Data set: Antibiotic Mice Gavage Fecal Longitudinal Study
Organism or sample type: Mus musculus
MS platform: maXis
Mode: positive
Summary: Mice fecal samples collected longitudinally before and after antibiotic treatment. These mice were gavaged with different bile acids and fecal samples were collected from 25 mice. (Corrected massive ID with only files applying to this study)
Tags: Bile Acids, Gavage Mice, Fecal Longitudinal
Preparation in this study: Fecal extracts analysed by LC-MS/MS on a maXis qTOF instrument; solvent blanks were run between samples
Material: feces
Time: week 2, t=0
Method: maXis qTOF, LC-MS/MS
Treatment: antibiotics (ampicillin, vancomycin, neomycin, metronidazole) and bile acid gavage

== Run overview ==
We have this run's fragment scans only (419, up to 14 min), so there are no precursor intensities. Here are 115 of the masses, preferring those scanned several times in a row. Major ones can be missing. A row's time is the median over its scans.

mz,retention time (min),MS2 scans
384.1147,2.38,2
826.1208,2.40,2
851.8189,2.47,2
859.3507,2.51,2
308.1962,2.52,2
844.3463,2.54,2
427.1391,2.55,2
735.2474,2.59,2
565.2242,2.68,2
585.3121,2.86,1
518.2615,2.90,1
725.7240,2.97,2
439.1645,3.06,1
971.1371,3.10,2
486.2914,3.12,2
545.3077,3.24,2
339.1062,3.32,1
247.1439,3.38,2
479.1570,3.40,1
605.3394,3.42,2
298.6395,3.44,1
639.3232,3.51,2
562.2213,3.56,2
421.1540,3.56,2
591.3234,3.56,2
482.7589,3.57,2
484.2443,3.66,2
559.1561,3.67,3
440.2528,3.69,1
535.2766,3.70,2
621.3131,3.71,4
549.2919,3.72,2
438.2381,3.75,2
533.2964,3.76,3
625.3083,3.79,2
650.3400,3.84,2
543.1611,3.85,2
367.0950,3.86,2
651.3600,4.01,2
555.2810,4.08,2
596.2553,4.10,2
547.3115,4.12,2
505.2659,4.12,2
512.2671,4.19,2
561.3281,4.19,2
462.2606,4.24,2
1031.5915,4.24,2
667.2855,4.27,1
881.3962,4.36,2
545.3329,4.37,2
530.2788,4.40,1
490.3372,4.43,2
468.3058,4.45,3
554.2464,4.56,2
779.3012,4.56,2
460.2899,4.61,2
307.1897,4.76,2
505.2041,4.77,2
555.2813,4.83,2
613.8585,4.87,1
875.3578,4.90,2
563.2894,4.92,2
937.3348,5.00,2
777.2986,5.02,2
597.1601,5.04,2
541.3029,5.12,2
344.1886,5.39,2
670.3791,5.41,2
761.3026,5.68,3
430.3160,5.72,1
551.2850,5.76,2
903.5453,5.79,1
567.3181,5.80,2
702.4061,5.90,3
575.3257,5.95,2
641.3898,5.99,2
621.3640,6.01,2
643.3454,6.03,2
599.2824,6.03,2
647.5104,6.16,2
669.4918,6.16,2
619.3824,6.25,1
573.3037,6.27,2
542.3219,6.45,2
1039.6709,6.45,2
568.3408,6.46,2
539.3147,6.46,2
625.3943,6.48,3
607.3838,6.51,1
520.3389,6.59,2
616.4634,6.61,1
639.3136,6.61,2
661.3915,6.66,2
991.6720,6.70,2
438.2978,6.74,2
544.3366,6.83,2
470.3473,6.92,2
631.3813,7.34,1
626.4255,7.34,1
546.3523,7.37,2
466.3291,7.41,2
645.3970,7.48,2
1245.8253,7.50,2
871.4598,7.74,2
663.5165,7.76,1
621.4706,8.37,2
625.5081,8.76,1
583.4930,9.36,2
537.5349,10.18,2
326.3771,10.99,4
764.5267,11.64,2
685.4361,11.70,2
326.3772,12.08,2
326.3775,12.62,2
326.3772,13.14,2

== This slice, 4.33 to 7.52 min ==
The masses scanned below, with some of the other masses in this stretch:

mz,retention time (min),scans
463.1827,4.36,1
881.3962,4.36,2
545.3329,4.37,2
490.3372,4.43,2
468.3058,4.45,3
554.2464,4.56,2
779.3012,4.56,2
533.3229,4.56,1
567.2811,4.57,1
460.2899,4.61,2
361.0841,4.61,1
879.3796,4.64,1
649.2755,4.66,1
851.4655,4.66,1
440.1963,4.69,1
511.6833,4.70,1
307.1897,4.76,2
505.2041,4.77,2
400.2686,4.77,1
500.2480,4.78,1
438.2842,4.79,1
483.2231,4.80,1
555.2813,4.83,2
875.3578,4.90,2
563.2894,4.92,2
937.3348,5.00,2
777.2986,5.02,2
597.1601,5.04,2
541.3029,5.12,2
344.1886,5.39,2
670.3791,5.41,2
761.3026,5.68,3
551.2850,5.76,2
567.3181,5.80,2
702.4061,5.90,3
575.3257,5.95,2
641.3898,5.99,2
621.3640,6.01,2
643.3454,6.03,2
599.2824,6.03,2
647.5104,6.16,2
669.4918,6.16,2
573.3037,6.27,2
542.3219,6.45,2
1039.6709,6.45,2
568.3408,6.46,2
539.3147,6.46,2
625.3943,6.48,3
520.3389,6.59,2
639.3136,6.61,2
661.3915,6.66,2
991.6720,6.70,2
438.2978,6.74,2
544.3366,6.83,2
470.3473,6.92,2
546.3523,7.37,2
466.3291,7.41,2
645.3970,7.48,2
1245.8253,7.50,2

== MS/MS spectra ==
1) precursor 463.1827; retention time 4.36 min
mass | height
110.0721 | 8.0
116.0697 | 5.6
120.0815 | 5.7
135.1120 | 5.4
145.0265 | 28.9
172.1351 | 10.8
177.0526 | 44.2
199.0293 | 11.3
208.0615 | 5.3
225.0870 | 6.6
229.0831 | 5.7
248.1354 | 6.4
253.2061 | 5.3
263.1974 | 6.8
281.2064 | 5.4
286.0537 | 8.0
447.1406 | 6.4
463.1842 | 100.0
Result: Likely Diferuloyl putrescine, COc1cc(C=CC(=O)NCCCCNC(=O)C=Cc2ccc(O)c(OC)c2)ccc1O (C24H28N2O6, [M+Na]+). Likely class: Cinnamic acids and derivatives. Another ion of the same compound would help confirm this.
Peak formulas, by exact mass:
  116.0697 C5H10NO2+
  120.0815 C8H10N+
  135.1120 C5H15N2O2+
  145.0265 C7H6NaO2+
  177.0526 C8H10NaO3+
  225.0870 C10H13N2O4+
  229.0831 C12H14NaO3+
  463.1842 C24H28N2NaO6+ precursor

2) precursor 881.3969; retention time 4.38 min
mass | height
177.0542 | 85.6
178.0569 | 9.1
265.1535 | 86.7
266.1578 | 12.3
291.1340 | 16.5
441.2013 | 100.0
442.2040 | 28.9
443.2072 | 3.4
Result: Elutes with scan 1, and together they fit one molecule, C24H28N2O6, as [M+Na]+ there and [2M+H]+ here. So this ion is probably C48H57N4O12+.
Peak formulas, by exact mass:
  177.0542 C10H9O3+
  265.1535 C14H21N2O3+
  291.1340 C15H19N2O4+
  441.2013 C24H29N2O6+

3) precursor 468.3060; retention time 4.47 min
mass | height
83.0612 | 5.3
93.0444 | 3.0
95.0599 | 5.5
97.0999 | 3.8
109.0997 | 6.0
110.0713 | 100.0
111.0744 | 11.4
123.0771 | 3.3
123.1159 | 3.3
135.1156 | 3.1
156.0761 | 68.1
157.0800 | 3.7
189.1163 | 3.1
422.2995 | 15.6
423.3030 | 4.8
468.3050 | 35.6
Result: Ion C24H42N3O6+, likely [M+H]+ of C24H41N3O6; structure open.
Peak formulas, by exact mass:
  83.0612 C4H7N2+
  95.0599 C5H7N2+
  110.0713 C5H8N3+
  156.0761 C6H10N3O2+
  422.2995 C23H40N3O4+ (CH2O2 lost)
  468.3050 C24H42N3O6+ precursor

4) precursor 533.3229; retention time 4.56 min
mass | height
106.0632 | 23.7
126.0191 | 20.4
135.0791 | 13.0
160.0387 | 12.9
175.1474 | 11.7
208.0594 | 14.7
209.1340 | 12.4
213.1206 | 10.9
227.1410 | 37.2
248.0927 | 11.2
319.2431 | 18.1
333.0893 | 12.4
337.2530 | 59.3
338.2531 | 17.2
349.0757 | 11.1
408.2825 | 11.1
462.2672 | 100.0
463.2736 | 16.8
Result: [M+NH4]+ of C26H45NO7S; a weak lead is Taurocholic acid, CC(CCC(=O)NCCS(=O)(=O)O)C1CCC2C3C(O)CC4CC(O)CCC4(C)C3CC(O)C12C or something close to it.
Peak formulas, by exact mass:
  126.0191 C5H4NO3+
  160.0387 C9H6NO2+
  175.1474 C13H19+
  208.0594 C10H10NO4+
  319.2431 C24H31+
  338.2531 C16H36NO6+
  462.2672 C26H40NO4S+
  463.2736 C23H43O7S+ (C3H6N2 lost)

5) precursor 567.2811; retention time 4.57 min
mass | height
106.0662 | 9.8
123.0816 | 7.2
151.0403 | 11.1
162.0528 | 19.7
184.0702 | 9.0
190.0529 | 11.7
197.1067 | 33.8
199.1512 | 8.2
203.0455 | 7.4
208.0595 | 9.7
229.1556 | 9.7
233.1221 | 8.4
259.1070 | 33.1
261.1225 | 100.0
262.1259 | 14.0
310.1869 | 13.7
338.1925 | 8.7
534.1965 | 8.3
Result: Tentative composition C30H39N4O7+. Another ion of the same compound would help confirm this.
Peak formulas, by exact mass:
  197.1067 C13H13N2+
  203.0455 C10H7N2O3+
  208.0595 C10H10NO4+
  259.1070 C14H15N2O3+
  261.1225 C14H17N2O3+
  310.1869 C13H28NO7+
  338.1925 C13H28N3O7+

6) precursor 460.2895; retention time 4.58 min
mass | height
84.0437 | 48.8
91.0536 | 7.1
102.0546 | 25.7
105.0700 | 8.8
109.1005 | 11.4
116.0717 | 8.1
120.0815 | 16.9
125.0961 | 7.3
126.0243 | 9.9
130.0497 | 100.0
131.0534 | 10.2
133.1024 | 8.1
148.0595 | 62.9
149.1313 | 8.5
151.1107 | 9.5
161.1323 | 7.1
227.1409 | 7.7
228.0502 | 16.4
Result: Tentative composition C23H42NO8+.
Peak formulas, by exact mass:
  84.0437 C4H6NO+
  91.0536 C7H7+
  102.0546 C4H8NO2+
  105.0700 C8H9+
  109.1005 C8H13+
  120.0815 C8H10N+
  125.0961 C8H13O+
  130.0497 C5H8NO3+
  148.0595 C5H10NO4+
  149.1313 C11H17+
  151.1107 C10H15O+
  161.1323 C12H17+
  228.0502 C9H10NO6+

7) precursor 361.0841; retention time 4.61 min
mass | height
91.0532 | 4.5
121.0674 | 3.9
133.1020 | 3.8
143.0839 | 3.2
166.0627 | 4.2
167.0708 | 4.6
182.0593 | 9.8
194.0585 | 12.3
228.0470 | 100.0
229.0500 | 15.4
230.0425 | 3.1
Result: Ion C17H17N2O5S+, likely [M+H]+ of C17H16N2O5S; structure open.
Peak formulas, by exact mass:
  91.0532 C7H7+
  167.0708 C9H11O3+
  182.0593 C12H8NO+
  228.0470 C13H10NOS+

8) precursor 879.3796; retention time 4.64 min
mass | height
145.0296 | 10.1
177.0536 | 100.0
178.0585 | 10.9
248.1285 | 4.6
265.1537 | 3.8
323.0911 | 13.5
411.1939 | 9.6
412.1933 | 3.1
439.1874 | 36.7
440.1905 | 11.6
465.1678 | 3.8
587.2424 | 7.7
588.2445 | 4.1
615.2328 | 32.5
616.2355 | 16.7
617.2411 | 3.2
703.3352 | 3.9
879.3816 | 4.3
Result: Ion C48H55N4O12+, likely [M+H]+ of C48H54N4O12; structure open.
Peak formulas, by exact mass:
  177.0536 C10H9O3+
  248.1285 C14H18NO3+
  411.1939 C28H27O3+
  439.1874 C24H27N2O6+
  587.2424 C38H35O6+
  588.2445 C30H38NO11+
  615.2328 C34H35N2O9+
  616.2355 C31H38NO12+
  879.3816 C48H55N4O12+ precursor

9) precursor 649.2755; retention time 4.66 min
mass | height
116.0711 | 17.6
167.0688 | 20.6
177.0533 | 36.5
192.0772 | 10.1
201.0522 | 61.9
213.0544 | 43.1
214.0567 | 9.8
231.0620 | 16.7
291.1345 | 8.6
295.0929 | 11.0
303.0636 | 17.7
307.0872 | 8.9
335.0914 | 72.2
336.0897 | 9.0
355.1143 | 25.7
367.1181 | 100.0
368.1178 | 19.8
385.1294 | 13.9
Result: Ion C35H41N2O10+, likely [M+H]+ of C35H40N2O10; structure open.
Candidates for C35H40N2O10 [M+H]+, with the chance of each:
  COc1cc(C=CC(=O)NCCCCNC(=O)C=Cc2cc(OC)c3c(c2)C(CO)C(c2cc(OC)c(O)c(OC)c2)O3)ccc1O (in silico), p=0.10
  none of these, p=0.90
Peak formulas, by exact mass:
  116.0711 C5H10NO2+
  192.0772 C11H12O3+•
  213.0544 C13H9O3+
  291.1345 C15H19N2O4+
  295.0929 C13H15N2O6+
  303.0636 C19H11O4+
  307.0872 C21H11N2O+
  335.0914 C20H15O5+
  355.1143 C15H19N2O8+
  367.1181 C21H19O6+
  385.1294 C21H21O7+

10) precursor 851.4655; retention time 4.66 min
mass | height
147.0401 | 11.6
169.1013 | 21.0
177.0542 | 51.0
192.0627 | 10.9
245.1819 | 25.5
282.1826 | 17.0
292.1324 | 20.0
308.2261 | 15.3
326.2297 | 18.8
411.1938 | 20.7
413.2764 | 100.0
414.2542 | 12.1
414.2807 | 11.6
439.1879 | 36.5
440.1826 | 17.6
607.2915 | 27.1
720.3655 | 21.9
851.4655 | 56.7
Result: Small ions: 169.1013 C13H13+.

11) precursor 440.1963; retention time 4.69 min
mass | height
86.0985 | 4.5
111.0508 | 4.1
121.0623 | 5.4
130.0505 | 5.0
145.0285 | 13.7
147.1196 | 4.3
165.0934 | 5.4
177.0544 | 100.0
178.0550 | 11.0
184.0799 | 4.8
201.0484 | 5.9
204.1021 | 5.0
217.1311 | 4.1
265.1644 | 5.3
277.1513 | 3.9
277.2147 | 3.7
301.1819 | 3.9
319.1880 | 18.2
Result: Tentative composition C27H26N3O3+.
Peak formulas, by exact mass:
  130.0505 C5H8NO3+
  145.0285 C9H5O2+
  177.0544 C10H9O3+
  204.1021 C12H14NO2+

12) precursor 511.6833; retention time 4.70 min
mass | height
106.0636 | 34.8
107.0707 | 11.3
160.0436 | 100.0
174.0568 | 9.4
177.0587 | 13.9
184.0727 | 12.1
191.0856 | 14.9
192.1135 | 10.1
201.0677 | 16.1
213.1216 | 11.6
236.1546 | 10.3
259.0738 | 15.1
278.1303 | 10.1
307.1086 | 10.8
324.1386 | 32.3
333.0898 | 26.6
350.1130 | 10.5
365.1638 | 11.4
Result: Small ions: 107.0707 C4H11O3+.

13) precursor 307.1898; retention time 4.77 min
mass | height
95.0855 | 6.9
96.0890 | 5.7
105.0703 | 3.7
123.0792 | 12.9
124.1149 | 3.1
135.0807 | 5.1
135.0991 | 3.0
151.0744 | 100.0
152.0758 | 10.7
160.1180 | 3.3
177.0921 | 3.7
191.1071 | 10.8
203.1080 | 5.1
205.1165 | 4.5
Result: Ion C18H27O4+, likely [M+H]+ of C18H26O4; structure open. A better scan would help confirm this.
Candidates for C18H26O4 [M+H]+, with the chance of each:
  5'-Carboxy-gamma-chromanol, Cc1c(O)cc2c(c1C)OC(C)(CCCC(C)C(=O)O)CC2, p=0.19
  none of these, p=0.81
Peak formulas, by exact mass:
  95.0855 C7H11+
  135.0807 C9H11O+
  151.0744 C9H11O2+
  191.1071 C12H15O2+

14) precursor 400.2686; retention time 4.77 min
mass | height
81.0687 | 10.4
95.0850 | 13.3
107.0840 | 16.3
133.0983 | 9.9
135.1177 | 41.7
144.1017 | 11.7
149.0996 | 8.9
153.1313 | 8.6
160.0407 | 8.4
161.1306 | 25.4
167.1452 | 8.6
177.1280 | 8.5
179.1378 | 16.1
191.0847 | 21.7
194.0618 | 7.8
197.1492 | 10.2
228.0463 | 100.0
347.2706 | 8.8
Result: Tentative composition C21H38NO6+. Much of the strong signal is not assigned to this ion.

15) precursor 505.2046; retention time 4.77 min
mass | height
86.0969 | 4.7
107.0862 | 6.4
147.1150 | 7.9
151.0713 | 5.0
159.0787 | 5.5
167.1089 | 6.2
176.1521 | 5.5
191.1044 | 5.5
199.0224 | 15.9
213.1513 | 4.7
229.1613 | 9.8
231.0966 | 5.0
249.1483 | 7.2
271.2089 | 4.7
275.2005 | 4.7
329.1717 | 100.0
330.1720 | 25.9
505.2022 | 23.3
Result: Ion formula C24H34NaO10+; adduct and structure open. A better scan would help confirm this.
Peak formulas, by exact mass:
  107.0862 C8H11+
  159.0787 C9H12NaO+
  191.1044 C10H16NaO2+
  199.0224 C8H7O6+
  249.1483 C15H21O3+
  275.2005 C18H27O2+
  329.1717 C18H26NaO4+
  505.2022 C24H34NaO10+ precursor

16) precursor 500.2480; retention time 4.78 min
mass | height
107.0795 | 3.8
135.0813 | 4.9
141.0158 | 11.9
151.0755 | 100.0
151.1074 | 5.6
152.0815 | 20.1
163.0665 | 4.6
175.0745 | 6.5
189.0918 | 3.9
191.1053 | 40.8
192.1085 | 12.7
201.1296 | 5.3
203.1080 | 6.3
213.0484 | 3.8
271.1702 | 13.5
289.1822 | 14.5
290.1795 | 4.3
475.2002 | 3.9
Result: Ion C24H38NO10+, likely [M+NH4]+ of C24H34O10; structure open. A better scan would help confirm this.
Peak formulas, by exact mass:
  151.0755 C9H11O2+
  175.0745 C11H11O2+
  271.1702 C18H23O2+
  289.1822 C21H23N+•

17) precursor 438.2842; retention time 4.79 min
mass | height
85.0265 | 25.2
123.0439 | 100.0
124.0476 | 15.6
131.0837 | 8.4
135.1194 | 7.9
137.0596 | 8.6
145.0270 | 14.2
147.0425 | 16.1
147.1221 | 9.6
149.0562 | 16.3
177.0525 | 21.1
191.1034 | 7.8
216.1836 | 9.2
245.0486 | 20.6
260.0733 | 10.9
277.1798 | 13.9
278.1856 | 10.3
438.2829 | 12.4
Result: Tentative composition C24H40NO6+. A better scan would help confirm this.

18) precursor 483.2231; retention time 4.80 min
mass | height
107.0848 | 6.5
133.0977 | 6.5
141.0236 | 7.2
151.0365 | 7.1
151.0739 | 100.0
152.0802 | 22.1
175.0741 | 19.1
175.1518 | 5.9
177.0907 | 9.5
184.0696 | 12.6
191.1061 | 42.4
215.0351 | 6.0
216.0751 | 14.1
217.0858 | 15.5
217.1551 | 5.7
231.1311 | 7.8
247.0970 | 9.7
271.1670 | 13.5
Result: Elutes with scan 16, and the two masses fit one molecule, C24H34O10, as [M+NH4]+ there and [M+H]+ here. That would make the ion C24H35O10+.

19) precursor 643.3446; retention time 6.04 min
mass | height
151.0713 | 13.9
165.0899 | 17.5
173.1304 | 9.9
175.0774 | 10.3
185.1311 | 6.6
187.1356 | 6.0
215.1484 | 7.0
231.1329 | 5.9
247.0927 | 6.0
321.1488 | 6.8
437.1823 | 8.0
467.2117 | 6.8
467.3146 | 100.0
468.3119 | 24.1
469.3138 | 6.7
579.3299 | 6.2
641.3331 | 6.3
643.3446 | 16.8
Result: Ion formula C34H52NaO10+; adduct and structure open.
Peak formulas, by exact mass:
  165.0899 C10H13O2+
  247.0927 C12H16NaO4+
  321.1488 C21H21O3+
  579.3299 C33H48NaO7+ (CH2O2 + H2O lost)
  643.3446 C34H52NaO10+ precursor

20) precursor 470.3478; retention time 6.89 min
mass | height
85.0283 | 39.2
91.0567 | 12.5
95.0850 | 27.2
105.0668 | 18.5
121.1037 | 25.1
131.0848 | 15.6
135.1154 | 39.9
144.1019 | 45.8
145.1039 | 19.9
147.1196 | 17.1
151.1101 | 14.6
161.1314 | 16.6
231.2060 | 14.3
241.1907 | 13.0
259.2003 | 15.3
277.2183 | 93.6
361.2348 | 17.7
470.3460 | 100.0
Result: CAR 19:2;O2, C26H47NO6, [M+H]+; acylcarnitine by its class-specific fragments.
Peak formulas, by exact mass:
  85.0283 C4H5O2+
  95.0850 C7H11+
  131.0848 C10H11+
  144.1019 C7H14NO2+
  161.1314 C12H17+
  470.3460 C26H48NO6+ precursor

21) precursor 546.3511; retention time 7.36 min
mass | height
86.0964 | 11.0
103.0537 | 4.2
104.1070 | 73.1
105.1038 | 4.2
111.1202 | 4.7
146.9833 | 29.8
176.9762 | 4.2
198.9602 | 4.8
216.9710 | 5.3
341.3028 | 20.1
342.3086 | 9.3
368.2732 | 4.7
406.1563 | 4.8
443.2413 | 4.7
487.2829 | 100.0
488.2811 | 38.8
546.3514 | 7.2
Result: C26H54NO7P, seen as [M+Na]+: LPC 18:0. Belongs to lysophosphatidylcholine.
Peak formulas, by exact mass:
  86.0964 C5H12N+
  104.1070 C5H14NO+
  146.9833 C4H4O4P+
  341.3028 C21H41O3+
  546.3514 C26H54NNaO7P+ precursor

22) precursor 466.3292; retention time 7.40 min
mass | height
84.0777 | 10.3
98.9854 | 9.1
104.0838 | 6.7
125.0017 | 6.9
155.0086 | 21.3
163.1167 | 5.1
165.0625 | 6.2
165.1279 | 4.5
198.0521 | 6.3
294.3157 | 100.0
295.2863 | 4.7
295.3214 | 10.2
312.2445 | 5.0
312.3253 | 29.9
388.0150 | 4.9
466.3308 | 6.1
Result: Ion C23H49NO6P+, likely [M+H]+ of C23H48NO6P; structure open. Likely class: Glycerophospholipids.
Candidates for C23H48NO6P [M+H]+, with the chance of each:
  CCCCCCCCC=CCCCCCCCCNCCOP(=O)(O)OCC(O)CO (in silico), p=0.09
  none of these, p=0.91
Peak formulas, by exact mass:
  165.1279 C11H17O+
  198.0521 C5H13NO5P+
  294.3157 C20H40N+
  312.3253 C20H42NO+
  466.3308 C23H49NO6P+ precursor

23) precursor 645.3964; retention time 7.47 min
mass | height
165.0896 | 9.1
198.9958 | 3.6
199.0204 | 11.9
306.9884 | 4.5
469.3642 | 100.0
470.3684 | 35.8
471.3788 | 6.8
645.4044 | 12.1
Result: Ion C35H58NaO9+, likely [M+Na]+ of C35H58O9; structure open.
Peak formulas, by exact mass:
  199.0204 C6H8NaO6+
  469.3642 C29H50NaO3+
  471.3788 C29H52NaO3+

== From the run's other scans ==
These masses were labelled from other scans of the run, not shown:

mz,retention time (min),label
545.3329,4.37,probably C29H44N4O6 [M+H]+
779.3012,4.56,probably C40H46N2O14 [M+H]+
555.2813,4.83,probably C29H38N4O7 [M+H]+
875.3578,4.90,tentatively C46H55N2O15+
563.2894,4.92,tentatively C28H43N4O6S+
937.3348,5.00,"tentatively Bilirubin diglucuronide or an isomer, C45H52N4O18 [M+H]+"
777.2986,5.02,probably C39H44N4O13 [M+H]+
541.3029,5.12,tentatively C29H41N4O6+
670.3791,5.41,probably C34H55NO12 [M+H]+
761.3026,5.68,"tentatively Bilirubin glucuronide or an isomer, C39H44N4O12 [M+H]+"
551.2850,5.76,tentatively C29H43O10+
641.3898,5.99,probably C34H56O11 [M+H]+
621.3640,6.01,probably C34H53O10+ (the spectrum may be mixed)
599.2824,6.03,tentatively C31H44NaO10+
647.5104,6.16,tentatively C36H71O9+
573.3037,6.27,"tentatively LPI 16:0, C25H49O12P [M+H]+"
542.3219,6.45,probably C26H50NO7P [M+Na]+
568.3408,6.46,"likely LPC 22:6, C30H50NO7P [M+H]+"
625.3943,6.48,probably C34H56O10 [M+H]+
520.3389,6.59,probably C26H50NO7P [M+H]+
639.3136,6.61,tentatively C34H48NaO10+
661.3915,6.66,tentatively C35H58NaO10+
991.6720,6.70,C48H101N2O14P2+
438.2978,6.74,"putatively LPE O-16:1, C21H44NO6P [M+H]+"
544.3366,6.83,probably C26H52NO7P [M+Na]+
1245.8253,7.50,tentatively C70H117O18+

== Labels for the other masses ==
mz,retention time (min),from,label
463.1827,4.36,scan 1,"likely Diferuloyl putrescine, C24H28N2O6 [M+Na]+"
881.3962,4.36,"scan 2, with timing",probably [2M+H]+ of the molecule that gives 463.1827 (likely Diferuloyl putrescine)
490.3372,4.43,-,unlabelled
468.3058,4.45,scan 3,probably C24H41N3O6 [M+H]+
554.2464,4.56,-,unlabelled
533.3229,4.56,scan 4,"tentatively Taurocholic acid or an isomer, C26H45NO7S [M+NH4]+"
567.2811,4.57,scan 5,tentatively C30H39N4O7+
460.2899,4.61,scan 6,tentatively C23H42NO8+
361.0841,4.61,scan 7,probably C17H16N2O5S [M+H]+
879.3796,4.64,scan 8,probably C48H54N4O12 [M+H]+
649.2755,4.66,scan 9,probably C35H40N2O10 [M+H]+
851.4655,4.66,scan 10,unlabelled
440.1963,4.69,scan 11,tentatively C27H26N3O3+
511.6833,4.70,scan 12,unlabelled
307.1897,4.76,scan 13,probably C18H26O4 [M+H]+
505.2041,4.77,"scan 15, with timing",probably [M+Na]+ of the molecule that gives 500.2480 (C24H34O10)
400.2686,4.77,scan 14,tentatively C21H38NO6+ (the spectrum may be mixed)
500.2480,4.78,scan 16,probably C24H34O10 [M+NH4]+
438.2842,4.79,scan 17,tentatively C24H40NO6+
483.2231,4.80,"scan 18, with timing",probably [M+H]+ of the molecule that gives 500.2480 (C24H34O10)
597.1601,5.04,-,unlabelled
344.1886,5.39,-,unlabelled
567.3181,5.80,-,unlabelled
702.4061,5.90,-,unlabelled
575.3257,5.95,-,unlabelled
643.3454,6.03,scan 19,C34H52NaO10+
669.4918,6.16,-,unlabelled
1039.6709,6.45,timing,probably [2M+H]+ of the molecule that gives 542.3219 (C26H50NO7P)
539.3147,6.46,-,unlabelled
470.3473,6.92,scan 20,"CAR 19:2;O2, C26H47NO6 [M+H]+"
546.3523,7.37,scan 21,"putatively LPC 18:0, C26H54NO7P [M+Na]+"
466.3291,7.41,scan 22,probably C23H48NO6P [M+H]+
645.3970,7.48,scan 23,probably C35H58O9 [M+Na]+

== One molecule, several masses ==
- At 4.36 min, 2 masses probably come from one molecule, likely Diferuloyl putrescine (C24H28N2O6): 463.1827 [M+Na]+ and 881.3962 [2M+H]+.
- At 4.78 min, 3 masses probably come from one molecule, C24H34O10: 500.2480 [M+NH4]+, 483.2231 [M+H]+ and 505.2041 [M+Na]+.
- At 6.45 min, 2 masses probably come from one molecule, C26H50NO7P: 542.3219 [M+Na]+ and 1039.6709 [2M+H]+.